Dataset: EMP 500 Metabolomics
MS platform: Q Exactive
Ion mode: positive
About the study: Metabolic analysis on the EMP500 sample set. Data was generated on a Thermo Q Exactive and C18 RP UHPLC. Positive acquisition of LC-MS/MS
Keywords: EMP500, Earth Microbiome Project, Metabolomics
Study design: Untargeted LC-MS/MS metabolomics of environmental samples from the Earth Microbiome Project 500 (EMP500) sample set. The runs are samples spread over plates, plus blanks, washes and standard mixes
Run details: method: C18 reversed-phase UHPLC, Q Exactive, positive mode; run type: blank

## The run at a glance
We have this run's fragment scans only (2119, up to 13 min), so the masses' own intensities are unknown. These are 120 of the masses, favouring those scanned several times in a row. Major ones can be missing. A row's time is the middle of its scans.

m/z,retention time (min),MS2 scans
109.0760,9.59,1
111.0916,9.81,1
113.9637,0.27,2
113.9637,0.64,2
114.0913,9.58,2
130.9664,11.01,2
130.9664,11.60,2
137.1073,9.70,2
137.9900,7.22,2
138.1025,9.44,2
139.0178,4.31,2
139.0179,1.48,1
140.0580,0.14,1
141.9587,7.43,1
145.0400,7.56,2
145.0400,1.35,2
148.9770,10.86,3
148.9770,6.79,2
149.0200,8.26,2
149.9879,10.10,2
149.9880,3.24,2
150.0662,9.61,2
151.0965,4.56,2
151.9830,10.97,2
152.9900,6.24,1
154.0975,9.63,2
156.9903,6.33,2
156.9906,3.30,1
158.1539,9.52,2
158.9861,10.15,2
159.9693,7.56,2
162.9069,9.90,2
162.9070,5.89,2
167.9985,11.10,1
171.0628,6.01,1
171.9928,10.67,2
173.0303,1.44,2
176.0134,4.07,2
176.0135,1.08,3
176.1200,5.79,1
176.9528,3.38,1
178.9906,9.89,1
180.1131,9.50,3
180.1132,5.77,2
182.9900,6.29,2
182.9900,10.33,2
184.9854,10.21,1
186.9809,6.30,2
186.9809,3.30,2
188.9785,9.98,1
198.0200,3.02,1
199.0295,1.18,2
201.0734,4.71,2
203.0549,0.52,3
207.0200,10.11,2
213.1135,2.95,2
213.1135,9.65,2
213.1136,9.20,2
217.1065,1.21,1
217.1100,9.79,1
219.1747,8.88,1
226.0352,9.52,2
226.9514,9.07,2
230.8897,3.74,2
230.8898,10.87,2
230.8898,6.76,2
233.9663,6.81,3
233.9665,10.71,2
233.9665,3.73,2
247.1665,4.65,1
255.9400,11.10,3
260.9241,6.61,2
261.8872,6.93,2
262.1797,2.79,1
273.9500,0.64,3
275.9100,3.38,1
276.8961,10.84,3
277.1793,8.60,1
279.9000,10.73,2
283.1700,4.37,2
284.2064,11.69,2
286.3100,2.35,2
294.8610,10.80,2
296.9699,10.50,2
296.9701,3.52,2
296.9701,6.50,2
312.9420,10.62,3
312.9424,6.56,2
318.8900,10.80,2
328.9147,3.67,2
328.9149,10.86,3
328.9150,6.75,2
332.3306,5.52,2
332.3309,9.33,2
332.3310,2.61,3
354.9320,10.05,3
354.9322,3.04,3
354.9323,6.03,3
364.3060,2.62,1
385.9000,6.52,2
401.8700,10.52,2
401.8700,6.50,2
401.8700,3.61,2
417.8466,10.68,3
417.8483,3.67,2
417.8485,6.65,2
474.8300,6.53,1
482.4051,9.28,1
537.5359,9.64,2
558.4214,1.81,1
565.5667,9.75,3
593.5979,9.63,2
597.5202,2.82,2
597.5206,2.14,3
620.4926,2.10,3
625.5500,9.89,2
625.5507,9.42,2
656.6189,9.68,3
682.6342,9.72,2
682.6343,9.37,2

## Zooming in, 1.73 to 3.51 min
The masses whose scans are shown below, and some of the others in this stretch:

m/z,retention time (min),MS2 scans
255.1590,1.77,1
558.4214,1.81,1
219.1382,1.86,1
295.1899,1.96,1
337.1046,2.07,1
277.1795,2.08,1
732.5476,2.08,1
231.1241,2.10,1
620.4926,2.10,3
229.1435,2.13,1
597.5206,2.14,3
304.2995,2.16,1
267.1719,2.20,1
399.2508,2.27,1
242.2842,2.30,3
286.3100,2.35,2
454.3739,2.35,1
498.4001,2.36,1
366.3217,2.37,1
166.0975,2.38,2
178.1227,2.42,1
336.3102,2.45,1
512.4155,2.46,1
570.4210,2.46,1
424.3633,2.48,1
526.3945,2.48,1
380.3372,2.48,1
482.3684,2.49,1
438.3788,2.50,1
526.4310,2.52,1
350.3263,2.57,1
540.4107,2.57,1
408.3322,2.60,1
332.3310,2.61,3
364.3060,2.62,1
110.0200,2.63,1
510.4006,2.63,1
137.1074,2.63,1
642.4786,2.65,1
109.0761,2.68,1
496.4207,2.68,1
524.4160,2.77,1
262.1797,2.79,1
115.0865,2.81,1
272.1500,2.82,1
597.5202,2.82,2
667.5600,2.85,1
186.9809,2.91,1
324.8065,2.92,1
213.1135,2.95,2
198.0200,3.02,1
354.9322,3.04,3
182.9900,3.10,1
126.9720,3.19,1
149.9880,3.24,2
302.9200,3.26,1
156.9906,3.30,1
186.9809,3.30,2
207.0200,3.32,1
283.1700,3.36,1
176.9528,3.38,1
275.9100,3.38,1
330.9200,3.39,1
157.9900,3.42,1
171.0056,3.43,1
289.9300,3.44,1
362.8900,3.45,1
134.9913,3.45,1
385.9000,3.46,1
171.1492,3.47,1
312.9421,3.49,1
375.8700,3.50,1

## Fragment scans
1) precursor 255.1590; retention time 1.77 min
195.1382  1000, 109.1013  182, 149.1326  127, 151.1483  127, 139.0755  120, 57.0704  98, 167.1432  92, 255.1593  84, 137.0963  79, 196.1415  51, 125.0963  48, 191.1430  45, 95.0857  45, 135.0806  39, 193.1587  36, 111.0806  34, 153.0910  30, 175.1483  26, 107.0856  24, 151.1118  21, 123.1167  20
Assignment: Composition C14H23O4+; not identified further.
Annotated peaks:
57.0704 C4H9+
95.0857 C7H11+
109.1013 C8H13+
125.0963 C8H13O+
137.0963 C9H13O+
139.0755 C8H11O2+
149.1326 C11H17+
151.1483 C11H19+
167.1432 C11H19O+
191.1430 C13H19O+
195.1382 C12H19O2+
255.1593 C14H23O4+ precursor

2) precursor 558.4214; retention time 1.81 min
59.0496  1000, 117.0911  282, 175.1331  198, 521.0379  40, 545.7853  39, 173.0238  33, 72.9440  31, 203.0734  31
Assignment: Best structure, with high confidence: PPG (9), CC(O)COC(C)COC(C)COC(C)COC(C)COC(C)COC(C)COC(C)COC(C)CO (C27H56O10, [M+NH4]+). Likely class: Organooxygen compounds.
Possible structures for C27H56O10 [M+NH4]+ (probability):
PPG (9), CC(O)COC(C)COC(C)COC(C)COC(C)COC(C)COC(C)COC(C)COC(C)CO: 0.96
other: 0.04
Annotated peaks:
59.0496 C3H7O+
117.0911 C6H13O2+
175.1331 C9H19O3+

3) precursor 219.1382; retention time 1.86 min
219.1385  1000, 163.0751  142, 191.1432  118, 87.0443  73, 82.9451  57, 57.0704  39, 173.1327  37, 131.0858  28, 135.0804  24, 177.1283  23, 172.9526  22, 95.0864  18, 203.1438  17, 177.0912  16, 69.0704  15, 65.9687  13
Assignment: Ion formula probably C14H19O2+.
Annotated peaks:
57.0704 C4H9+
69.0704 C5H9+
87.0443 C4H7O2+
95.0864 C7H11+
131.0858 C10H11+
135.0804 C9H11O+
163.0751 C10H11O2+
173.1327 C13H17+
177.0912 C11H13O2+
177.1283 C12H17O+
191.1432 C13H19O+
219.1385 C14H19O2+ precursor

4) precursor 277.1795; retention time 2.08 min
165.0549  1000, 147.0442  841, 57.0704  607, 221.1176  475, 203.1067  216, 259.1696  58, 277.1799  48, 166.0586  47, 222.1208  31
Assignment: Composition C17H25O3+; not identified further. Likely class: Cinnamic acids and derivatives.
Annotated peaks:
57.0704 C4H9+
147.0442 C9H7O2+
165.0549 C9H9O3+
203.1067 C13H15O2+
221.1176 C13H17O3+
259.1696 C17H23O2+
277.1799 C17H25O3+ precursor

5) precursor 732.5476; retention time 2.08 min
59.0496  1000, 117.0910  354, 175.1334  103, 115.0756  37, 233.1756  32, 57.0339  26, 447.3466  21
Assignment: Best structure, with high confidence: PPG (12), CC(O)COC(C)COC(C)COC(C)COC(C)COC(C)COC(C)COC(C)COC(C)COC(C)COC(C)COC(C)CO (C36H74O13, [M+NH4]+). Likely class: Organooxygen compounds.
Possible structures for C36H74O13 [M+NH4]+ (probability):
PPG (12), CC(O)COC(C)COC(C)COC(C)COC(C)COC(C)COC(C)COC(C)COC(C)COC(C)COC(C)COC(C)CO: 0.95
other: 0.05
Annotated peaks:
59.0496 C3H7O+
117.0910 C6H13O2+
175.1334 C9H19O3+

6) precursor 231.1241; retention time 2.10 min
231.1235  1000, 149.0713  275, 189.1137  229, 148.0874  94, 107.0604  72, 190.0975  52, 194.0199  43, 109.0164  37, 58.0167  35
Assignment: Likely formula C12H14N4O ([M+H]+, ion C12H15N4O+).
Annotated peaks:
107.0604 C6H7N2+
148.0874 C8H10N3+
149.0713 C8H9N2O+
189.1137 C10H13N4+
190.0975 C10H12N3O+
231.1235 C12H15N4O+ precursor

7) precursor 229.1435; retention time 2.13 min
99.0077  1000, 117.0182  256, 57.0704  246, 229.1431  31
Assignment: Likely formula C12H20O4 ([M+H]+, ion C12H21O4+). Likely class: Fatty Acyls.
Annotated peaks:
57.0704 C4H9+
99.0077 C4H3O3+
117.0182 C4H5O4+
229.1431 C12H21O4+ precursor

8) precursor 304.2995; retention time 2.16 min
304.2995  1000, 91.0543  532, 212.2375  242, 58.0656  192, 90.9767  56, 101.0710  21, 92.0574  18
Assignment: [M]+ of C21H38N: Benzododecinium, CCCCCCCCCCCC[N+](C)(C)Cc1ccccc1, or an isomer much like it. Likely class: Benzene and substituted derivatives.
Possible structures for C21H38N [M]+ (probability):
Benzododecinium, CCCCCCCCCCCC[N+](C)(C)Cc1ccccc1: 0.48
other: 0.52
Annotated peaks:
58.0656 C3H8N+
91.0543 C7H7+
212.2375 C14H30N+
304.2995 C21H38N+ precursor

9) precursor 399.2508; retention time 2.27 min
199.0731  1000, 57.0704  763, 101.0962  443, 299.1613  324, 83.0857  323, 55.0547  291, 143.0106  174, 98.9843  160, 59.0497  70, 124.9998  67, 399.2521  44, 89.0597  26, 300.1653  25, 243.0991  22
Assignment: [M+H]+ of C18H39O7P: Tri(butoxyethyl)phosphate, CCCCOCCOP(=O)(OCCOCCCC)OCCOCCCC, or an isomer much like it. Likely class: Organic phosphoric acids and derivatives.
Possible structures for C18H39O7P [M+H]+ (probability):
Tri(butoxyethyl)phosphate, CCCCOCCOP(=O)(OCCOCCCC)OCCOCCCC: 0.48
other: 0.52
Annotated peaks:
55.0547 C4H7+
57.0704 C4H9+
59.0497 C3H7O+
83.0857 C6H11+
98.9843 H4O4P+
101.0962 C6H13O+
124.9998 C2H6O4P+
143.0106 C2H8O5P+
199.0731 C6H16O5P+
299.1613 C12H28O6P+
399.2521 C18H40O7P+ precursor

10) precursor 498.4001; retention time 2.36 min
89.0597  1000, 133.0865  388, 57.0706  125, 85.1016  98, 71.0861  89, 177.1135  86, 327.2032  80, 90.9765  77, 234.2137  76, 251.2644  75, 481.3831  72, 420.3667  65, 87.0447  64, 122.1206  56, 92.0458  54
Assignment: Likely formula C25H52O8 ([M+NH4]+, ion C25H56NO8+). Likely class: Organooxygen compounds.
Annotated peaks:
57.0706 C4H9+
71.0861 C5H11+
85.1016 C6H13+
87.0447 C4H7O2+
89.0597 C4H9O2+
133.0865 C6H13O3+

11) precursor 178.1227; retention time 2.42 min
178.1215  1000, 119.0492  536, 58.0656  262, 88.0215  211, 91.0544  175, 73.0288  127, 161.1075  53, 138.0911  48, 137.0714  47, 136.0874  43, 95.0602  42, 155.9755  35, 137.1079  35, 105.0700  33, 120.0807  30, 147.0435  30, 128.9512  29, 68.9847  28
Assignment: Composition C11H16NO+; not identified further.
Possible structures for C11H16NO [M]+ (probability):
trimethyl(phenacyl)azanium, C[N+](C)(C)CC(=O)c1ccccc1: 0.23
(2-formylphenyl)methyl-trimethylazanium, C[N+](C)(C)Cc1ccccc1C=O: 0.14
(3-formylphenyl)methyl-trimethylazanium, C[N+](C)(C)Cc1cccc(C=O)c1: 0.10
(4-formylphenyl)methyl-trimethylazanium, C[N+](C)(C)Cc1ccc(C=O)cc1: 0.03
other: 0.50
Annotated peaks:
58.0656 C3H8N+
91.0544 C7H7+
105.0700 C8H9+
119.0492 C8H7O+
120.0807 C8H10N+
138.0911 C8H12NO+
178.1215 C11H16NO+ precursor

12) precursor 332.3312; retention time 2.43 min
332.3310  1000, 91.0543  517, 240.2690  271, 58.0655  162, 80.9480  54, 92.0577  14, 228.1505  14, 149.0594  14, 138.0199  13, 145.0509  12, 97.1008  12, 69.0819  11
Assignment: [M]+ of C23H42N: Benzyl-dimethyl-tetradecylammonium, CCCCCCCCCCCCCC[N+](C)(C)Cc1ccccc1, or an isomer much like it. Likely class: Benzene and substituted derivatives.
Possible structures for C23H42N [M]+ (probability):
Benzyl-dimethyl-tetradecylammonium, CCCCCCCCCCCCCC[N+](C)(C)Cc1ccccc1: 0.48
other: 0.52
Annotated peaks:
58.0655 C3H8N+
91.0543 C7H7+
240.2690 C16H34N+
332.3310 C23H42N+ precursor

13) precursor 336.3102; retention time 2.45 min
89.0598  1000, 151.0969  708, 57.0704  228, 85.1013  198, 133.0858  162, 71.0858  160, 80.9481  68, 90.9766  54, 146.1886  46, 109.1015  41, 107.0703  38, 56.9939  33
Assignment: [M+NH4]+ of C18H38O4: Triethylene Glycol Monododecyl Ether, CCCCCCCCCCCCOCCOCCOCCO, or an isomer much like it. Likely class: Organooxygen compounds.
Possible structures for C18H38O4 [M+NH4]+ (probability):
Triethylene Glycol Monododecyl Ether, CCCCCCCCCCCCOCCOCCOCCO: 0.39
2-[2-[2-(10-methylundecoxy)ethoxy]ethoxy]ethanol, CC(C)CCCCCCCCCOCCOCCOCCO: 0.03
other: 0.58
Annotated peaks:
57.0704 C4H9+
71.0858 C5H11+
85.1013 C6H13+
109.1015 C8H13+
151.0969 C6H15O4+

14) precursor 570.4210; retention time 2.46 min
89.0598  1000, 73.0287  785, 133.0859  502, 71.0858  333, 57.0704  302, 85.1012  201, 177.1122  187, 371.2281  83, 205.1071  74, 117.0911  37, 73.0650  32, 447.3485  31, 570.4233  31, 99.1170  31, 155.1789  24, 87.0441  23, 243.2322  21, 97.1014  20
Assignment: Likely formula C28H56O10 ([M+NH4]+, ion C28H60NO10+).
Possible structures for C28H56O10 [M+NH4]+ (probability):
CCCCCCCCCCCC(=O)OCCOCCOCCOCCOCCOCCOCCOCCO: 0.25
other: 0.75
Annotated peaks:
57.0704 C4H9+
71.0858 C5H11+
73.0287 C3H5O2+
85.1012 C6H13+
89.0598 C4H9O2+
133.0859 C6H13O3+
177.1122 C8H17O4+
205.1071 C9H17O5+
371.2281 C16H35O9+
570.4233 C28H60NO10+ precursor

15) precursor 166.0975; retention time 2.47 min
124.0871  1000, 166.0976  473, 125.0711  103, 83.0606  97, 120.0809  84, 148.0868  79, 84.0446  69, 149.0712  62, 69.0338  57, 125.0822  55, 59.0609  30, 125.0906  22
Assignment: Likely formula C8H11N3O ([M+H]+, ion C8H12N3O+).
Possible structures for C8H11N3O [M+H]+ (probability):
N-(2,5-dimethylpyrimidin-4-yl)acetamide, CC(=O)Nc1nc(C)ncc1C (in silico): 0.09
CC(=O)Nc1cnc(C)nc1C (in silico): 0.04
CC(=O)Nc1nc(C)cnc1C (in silico): 0.04
other: 0.83
Annotated peaks:
69.0338 C4H5O+
83.0606 C4H7N2+
84.0446 C4H6NO+
124.0871 C6H10N3+
125.0711 C6H9N2O+
148.0868 C8H10N3+
149.0712 C8H9N2O+
166.0976 C8H12N3O+ precursor

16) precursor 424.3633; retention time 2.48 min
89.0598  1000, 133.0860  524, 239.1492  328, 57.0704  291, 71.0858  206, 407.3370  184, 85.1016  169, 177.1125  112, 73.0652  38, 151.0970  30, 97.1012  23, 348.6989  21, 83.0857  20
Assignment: [M+NH4]+ of C22H46O6: Laureth-5, CCCCCCCCCCCCOCCOCCOCCOCCOCCO, or an isomer much like it. Likely class: Organooxygen compounds.
Possible structures for C22H46O6 [M+NH4]+ (probability):
Laureth-5, CCCCCCCCCCCCOCCOCCOCCOCCOCCO: 0.34
CCCCCC(C)CCCCCOCCOCCOCCOCCOCCO: 0.07
CCCCCCCCC(C)CCOCCOCCOCCOCCOCCO: 0.06
CCCCCCC(C)CCCCOCCOCCOCCOCCOCCO: 0.03
other: 0.50
Annotated peaks:
57.0704 C4H9+
71.0858 C5H11+
85.1016 C6H13+
239.1492 C10H23O6+
407.3370 C22H47O6+

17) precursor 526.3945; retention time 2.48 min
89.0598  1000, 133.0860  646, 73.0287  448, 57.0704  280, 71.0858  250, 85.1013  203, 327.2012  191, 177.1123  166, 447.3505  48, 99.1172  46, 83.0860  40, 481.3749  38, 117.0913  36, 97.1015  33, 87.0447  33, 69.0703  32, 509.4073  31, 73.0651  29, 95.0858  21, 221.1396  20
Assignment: Likely formula C26H52O9 ([M+NH4]+, ion C26H56NO9+). Likely class: Carboxylic acids and derivatives.
Possible structures for C26H52O9 [M+NH4]+ (probability):
CCCCCCCCCCCOCCOCCOCCOCCOCCOCCOCCOC=O (in silico): 0.09
CCCCCCCCCCCC(=O)OCCOCCOCCOCCOCCOCCOCCO: 0.06
other: 0.85
Annotated peaks:
57.0704 C4H9+
71.0858 C5H11+
73.0287 C3H5O2+
85.1013 C6H13+
89.0598 C4H9O2+
99.1172 C7H15+
133.0860 C6H13O3+
177.1123 C8H17O4+
327.2012 C14H31O8+

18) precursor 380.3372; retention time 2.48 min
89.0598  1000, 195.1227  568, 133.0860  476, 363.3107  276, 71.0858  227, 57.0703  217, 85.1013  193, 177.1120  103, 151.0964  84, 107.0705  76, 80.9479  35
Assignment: [M+NH4]+ of C20H42O5: 3,6,9,12-Tetraoxatetracosan-1-ol, CCCCCCCCCCCCOCCOCCOCCOCCO, or an isomer much like it. Likely class: Organooxygen compounds.
Possible structures for C20H42O5 [M+NH4]+ (probability):
3,6,9,12-Tetraoxatetracosan-1-ol, CCCCCCCCCCCCOCCOCCOCCOCCO: 0.40
2-[2-[2-[2-(5-methylundecoxy)ethoxy]ethoxy]ethoxy]ethanol, CCCCCCC(C)CCCCOCCOCCOCCOCCO: 0.05
other: 0.55
Annotated peaks:
57.0703 C4H9+
71.0858 C5H11+
85.1013 C6H13+
107.0705 C4H11O3+
151.0964 C6H15O4+
195.1227 C8H19O5+
363.3107 C20H43O5+

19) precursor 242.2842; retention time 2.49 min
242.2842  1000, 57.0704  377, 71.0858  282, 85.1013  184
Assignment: Composition C16H36N+; not identified further. Likely class: Organonitrogen compounds.
Annotated peaks:
57.0704 C4H9+
71.0858 C5H11+
85.1013 C6H13+
242.2842 C16H36N+ precursor

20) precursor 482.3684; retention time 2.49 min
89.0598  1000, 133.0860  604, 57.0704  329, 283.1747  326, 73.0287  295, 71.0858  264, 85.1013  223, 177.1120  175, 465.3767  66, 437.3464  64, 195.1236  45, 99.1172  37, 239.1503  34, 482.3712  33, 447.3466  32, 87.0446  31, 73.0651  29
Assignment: Likely formula C24H48O8 ([M+NH4]+, ion C24H52NO8+). Likely class: Carboxylic acids and derivatives.
Possible structures for C24H48O8 [M+NH4]+ (probability):
CCCCCCCCCCCOCCOCCOCCOCCOCCOCCOC=O (in silico): 0.06
CCCCCCCCCCCC(=O)OCCOCCOCCOCCOCCOCCO: 0.04
other: 0.90
Annotated peaks:
57.0704 C4H9+
71.0858 C5H11+
73.0287 C3H5O2+
85.1013 C6H13+
89.0598 C4H9O2+
133.0860 C6H13O3+
177.1120 C8H17O4+
195.1236 C8H19O5+
283.1747 C12H27O7+
437.3464 C23H49O7+
482.3712 C24H52NO8+ precursor

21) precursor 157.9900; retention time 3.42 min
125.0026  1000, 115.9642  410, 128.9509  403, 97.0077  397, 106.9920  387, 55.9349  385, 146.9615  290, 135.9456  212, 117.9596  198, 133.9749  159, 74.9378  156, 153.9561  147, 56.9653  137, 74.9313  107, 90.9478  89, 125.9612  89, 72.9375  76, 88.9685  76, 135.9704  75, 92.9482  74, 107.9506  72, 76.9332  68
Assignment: Likely inorganic or metal-containing ion.

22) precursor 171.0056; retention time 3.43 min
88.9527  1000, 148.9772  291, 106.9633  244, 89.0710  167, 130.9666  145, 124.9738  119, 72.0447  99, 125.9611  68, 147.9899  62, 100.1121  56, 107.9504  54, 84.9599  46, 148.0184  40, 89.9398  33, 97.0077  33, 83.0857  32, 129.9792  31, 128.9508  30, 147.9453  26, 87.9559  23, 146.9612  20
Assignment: Likely inorganic or metal-containing ion.

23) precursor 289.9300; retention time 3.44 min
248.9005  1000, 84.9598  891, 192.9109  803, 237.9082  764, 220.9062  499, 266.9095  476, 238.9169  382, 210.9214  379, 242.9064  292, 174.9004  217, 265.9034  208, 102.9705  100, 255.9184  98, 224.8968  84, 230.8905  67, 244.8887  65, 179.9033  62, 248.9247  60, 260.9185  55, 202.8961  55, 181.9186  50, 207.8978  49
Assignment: Likely inorganic or metal-containing ion.

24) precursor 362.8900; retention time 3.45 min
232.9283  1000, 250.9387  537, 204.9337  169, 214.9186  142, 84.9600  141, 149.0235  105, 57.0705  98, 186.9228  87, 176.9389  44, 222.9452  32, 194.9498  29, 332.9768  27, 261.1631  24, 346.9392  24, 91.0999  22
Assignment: Likely inorganic or metal-containing ion.

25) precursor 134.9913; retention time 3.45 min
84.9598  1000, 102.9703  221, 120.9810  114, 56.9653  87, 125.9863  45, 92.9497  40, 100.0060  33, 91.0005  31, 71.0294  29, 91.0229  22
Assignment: Likely inorganic or metal-containing ion.

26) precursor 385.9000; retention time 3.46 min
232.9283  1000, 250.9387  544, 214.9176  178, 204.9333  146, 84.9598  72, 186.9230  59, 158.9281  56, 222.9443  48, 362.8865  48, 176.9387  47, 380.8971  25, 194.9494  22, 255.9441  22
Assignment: Likely inorganic or metal-containing ion.

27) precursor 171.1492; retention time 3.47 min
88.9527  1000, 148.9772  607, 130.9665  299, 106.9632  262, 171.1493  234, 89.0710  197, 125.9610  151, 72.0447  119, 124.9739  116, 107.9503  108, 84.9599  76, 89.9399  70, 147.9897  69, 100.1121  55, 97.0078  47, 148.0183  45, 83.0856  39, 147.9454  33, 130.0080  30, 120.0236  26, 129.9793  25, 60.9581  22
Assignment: Ion formula probably C9H19N2O+. This scan alone may not settle the call. Some main peaks are unassigned, so the spectrum may be mixed.

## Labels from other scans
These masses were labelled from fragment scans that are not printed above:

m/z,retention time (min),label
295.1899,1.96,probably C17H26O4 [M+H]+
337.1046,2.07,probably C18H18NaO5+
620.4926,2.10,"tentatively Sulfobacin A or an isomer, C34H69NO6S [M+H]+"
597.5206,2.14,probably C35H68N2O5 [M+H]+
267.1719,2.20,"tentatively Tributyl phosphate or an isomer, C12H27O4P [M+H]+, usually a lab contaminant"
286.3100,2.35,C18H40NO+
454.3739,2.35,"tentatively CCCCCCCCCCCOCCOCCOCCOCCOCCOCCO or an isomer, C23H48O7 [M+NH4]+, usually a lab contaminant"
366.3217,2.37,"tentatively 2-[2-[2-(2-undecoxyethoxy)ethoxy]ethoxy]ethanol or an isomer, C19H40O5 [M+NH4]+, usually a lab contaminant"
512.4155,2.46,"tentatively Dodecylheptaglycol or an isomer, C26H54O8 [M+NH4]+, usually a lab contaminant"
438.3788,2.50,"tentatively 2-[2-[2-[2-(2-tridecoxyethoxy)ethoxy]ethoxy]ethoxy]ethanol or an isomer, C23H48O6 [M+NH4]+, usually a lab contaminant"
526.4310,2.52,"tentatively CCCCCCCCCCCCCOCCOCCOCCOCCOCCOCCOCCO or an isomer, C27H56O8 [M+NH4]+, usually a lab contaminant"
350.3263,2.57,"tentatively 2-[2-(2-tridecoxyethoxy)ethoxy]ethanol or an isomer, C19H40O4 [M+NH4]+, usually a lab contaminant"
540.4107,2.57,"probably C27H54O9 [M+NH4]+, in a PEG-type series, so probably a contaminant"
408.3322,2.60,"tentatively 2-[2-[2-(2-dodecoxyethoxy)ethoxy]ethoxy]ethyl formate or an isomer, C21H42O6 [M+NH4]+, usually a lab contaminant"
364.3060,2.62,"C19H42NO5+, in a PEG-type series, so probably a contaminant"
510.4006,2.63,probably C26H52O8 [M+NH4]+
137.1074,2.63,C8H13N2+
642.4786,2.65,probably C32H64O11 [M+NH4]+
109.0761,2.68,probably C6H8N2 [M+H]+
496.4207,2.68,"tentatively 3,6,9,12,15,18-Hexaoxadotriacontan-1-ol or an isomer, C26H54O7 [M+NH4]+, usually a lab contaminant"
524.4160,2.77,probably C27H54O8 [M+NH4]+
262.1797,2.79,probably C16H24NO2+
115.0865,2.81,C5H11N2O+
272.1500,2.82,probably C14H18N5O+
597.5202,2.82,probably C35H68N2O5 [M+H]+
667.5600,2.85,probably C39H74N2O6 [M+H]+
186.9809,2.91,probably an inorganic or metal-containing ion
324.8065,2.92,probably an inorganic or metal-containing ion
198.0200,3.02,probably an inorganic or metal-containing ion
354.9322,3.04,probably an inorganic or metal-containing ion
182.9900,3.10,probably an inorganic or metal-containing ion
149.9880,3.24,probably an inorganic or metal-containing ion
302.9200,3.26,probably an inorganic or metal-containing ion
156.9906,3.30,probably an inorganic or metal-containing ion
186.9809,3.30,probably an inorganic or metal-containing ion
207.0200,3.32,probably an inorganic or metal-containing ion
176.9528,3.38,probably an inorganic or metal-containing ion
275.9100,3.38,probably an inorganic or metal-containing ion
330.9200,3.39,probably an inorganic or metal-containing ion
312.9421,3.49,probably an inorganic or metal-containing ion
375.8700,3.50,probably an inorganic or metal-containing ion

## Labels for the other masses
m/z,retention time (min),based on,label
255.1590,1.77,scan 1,C14H23O4+
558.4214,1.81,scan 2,"PPG (9), C27H56O10 [M+NH4]+, usually a lab contaminant"
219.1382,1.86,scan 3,tentatively C14H19O2+
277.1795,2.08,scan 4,C17H25O3+
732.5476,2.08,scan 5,"PPG (12), C36H74O13 [M+NH4]+, usually a lab contaminant"
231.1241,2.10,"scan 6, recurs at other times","probably C12H14N4O [M+H]+ (perhaps background, or a peak's tail)"
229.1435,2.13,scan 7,probably C12H20O4 [M+H]+
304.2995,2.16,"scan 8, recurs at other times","Benzododecinium or an isomer, C21H38N [M]+, usually a lab contaminant (perhaps background, or a peak's tail)"
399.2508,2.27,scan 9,"Tri(butoxyethyl)phosphate or an isomer, C18H39O7P [M+H]+, usually a lab contaminant"
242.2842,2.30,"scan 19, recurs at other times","C16H36N+ (perhaps background, or a peak's tail)"
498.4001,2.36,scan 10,"probably C25H52O8 [M+NH4]+, in a PEG-type series, so probably a contaminant"
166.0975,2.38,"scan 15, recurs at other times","probably C8H11N3O [M+H]+ (perhaps background, or a peak's tail)"
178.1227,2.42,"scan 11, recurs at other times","C11H16NO+ (perhaps background, or a peak's tail)"
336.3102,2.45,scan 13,"Triethylene Glycol Monododecyl Ether or an isomer, C18H38O4 [M+NH4]+, usually a lab contaminant"
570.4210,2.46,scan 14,probably C28H56O10 [M+NH4]+
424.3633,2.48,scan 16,"Laureth-5 or an isomer, C22H46O6 [M+NH4]+, usually a lab contaminant"
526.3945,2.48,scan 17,probably C26H52O9 [M+NH4]+
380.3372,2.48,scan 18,"3,6,9,12-Tetraoxatetracosan-1-ol or an isomer, C20H42O5 [M+NH4]+, usually a lab contaminant"
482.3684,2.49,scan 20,probably C24H48O8 [M+NH4]+
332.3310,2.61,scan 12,"Benzyl-dimethyl-tetradecylammonium or an isomer, C23H42N [M]+, usually a lab contaminant"
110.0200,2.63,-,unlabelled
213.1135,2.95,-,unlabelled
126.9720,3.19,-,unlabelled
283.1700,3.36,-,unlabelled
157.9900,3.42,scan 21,probably an inorganic or metal-containing ion
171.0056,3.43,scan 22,probably an inorganic or metal-containing ion
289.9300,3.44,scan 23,probably an inorganic or metal-containing ion
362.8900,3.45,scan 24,probably an inorganic or metal-containing ion
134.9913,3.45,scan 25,probably an inorganic or metal-containing ion
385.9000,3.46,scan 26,probably an inorganic or metal-containing ion
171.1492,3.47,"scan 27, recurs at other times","tentatively C9H19N2O+ (the spectrum may be mixed) (perhaps background, or a peak's tail)"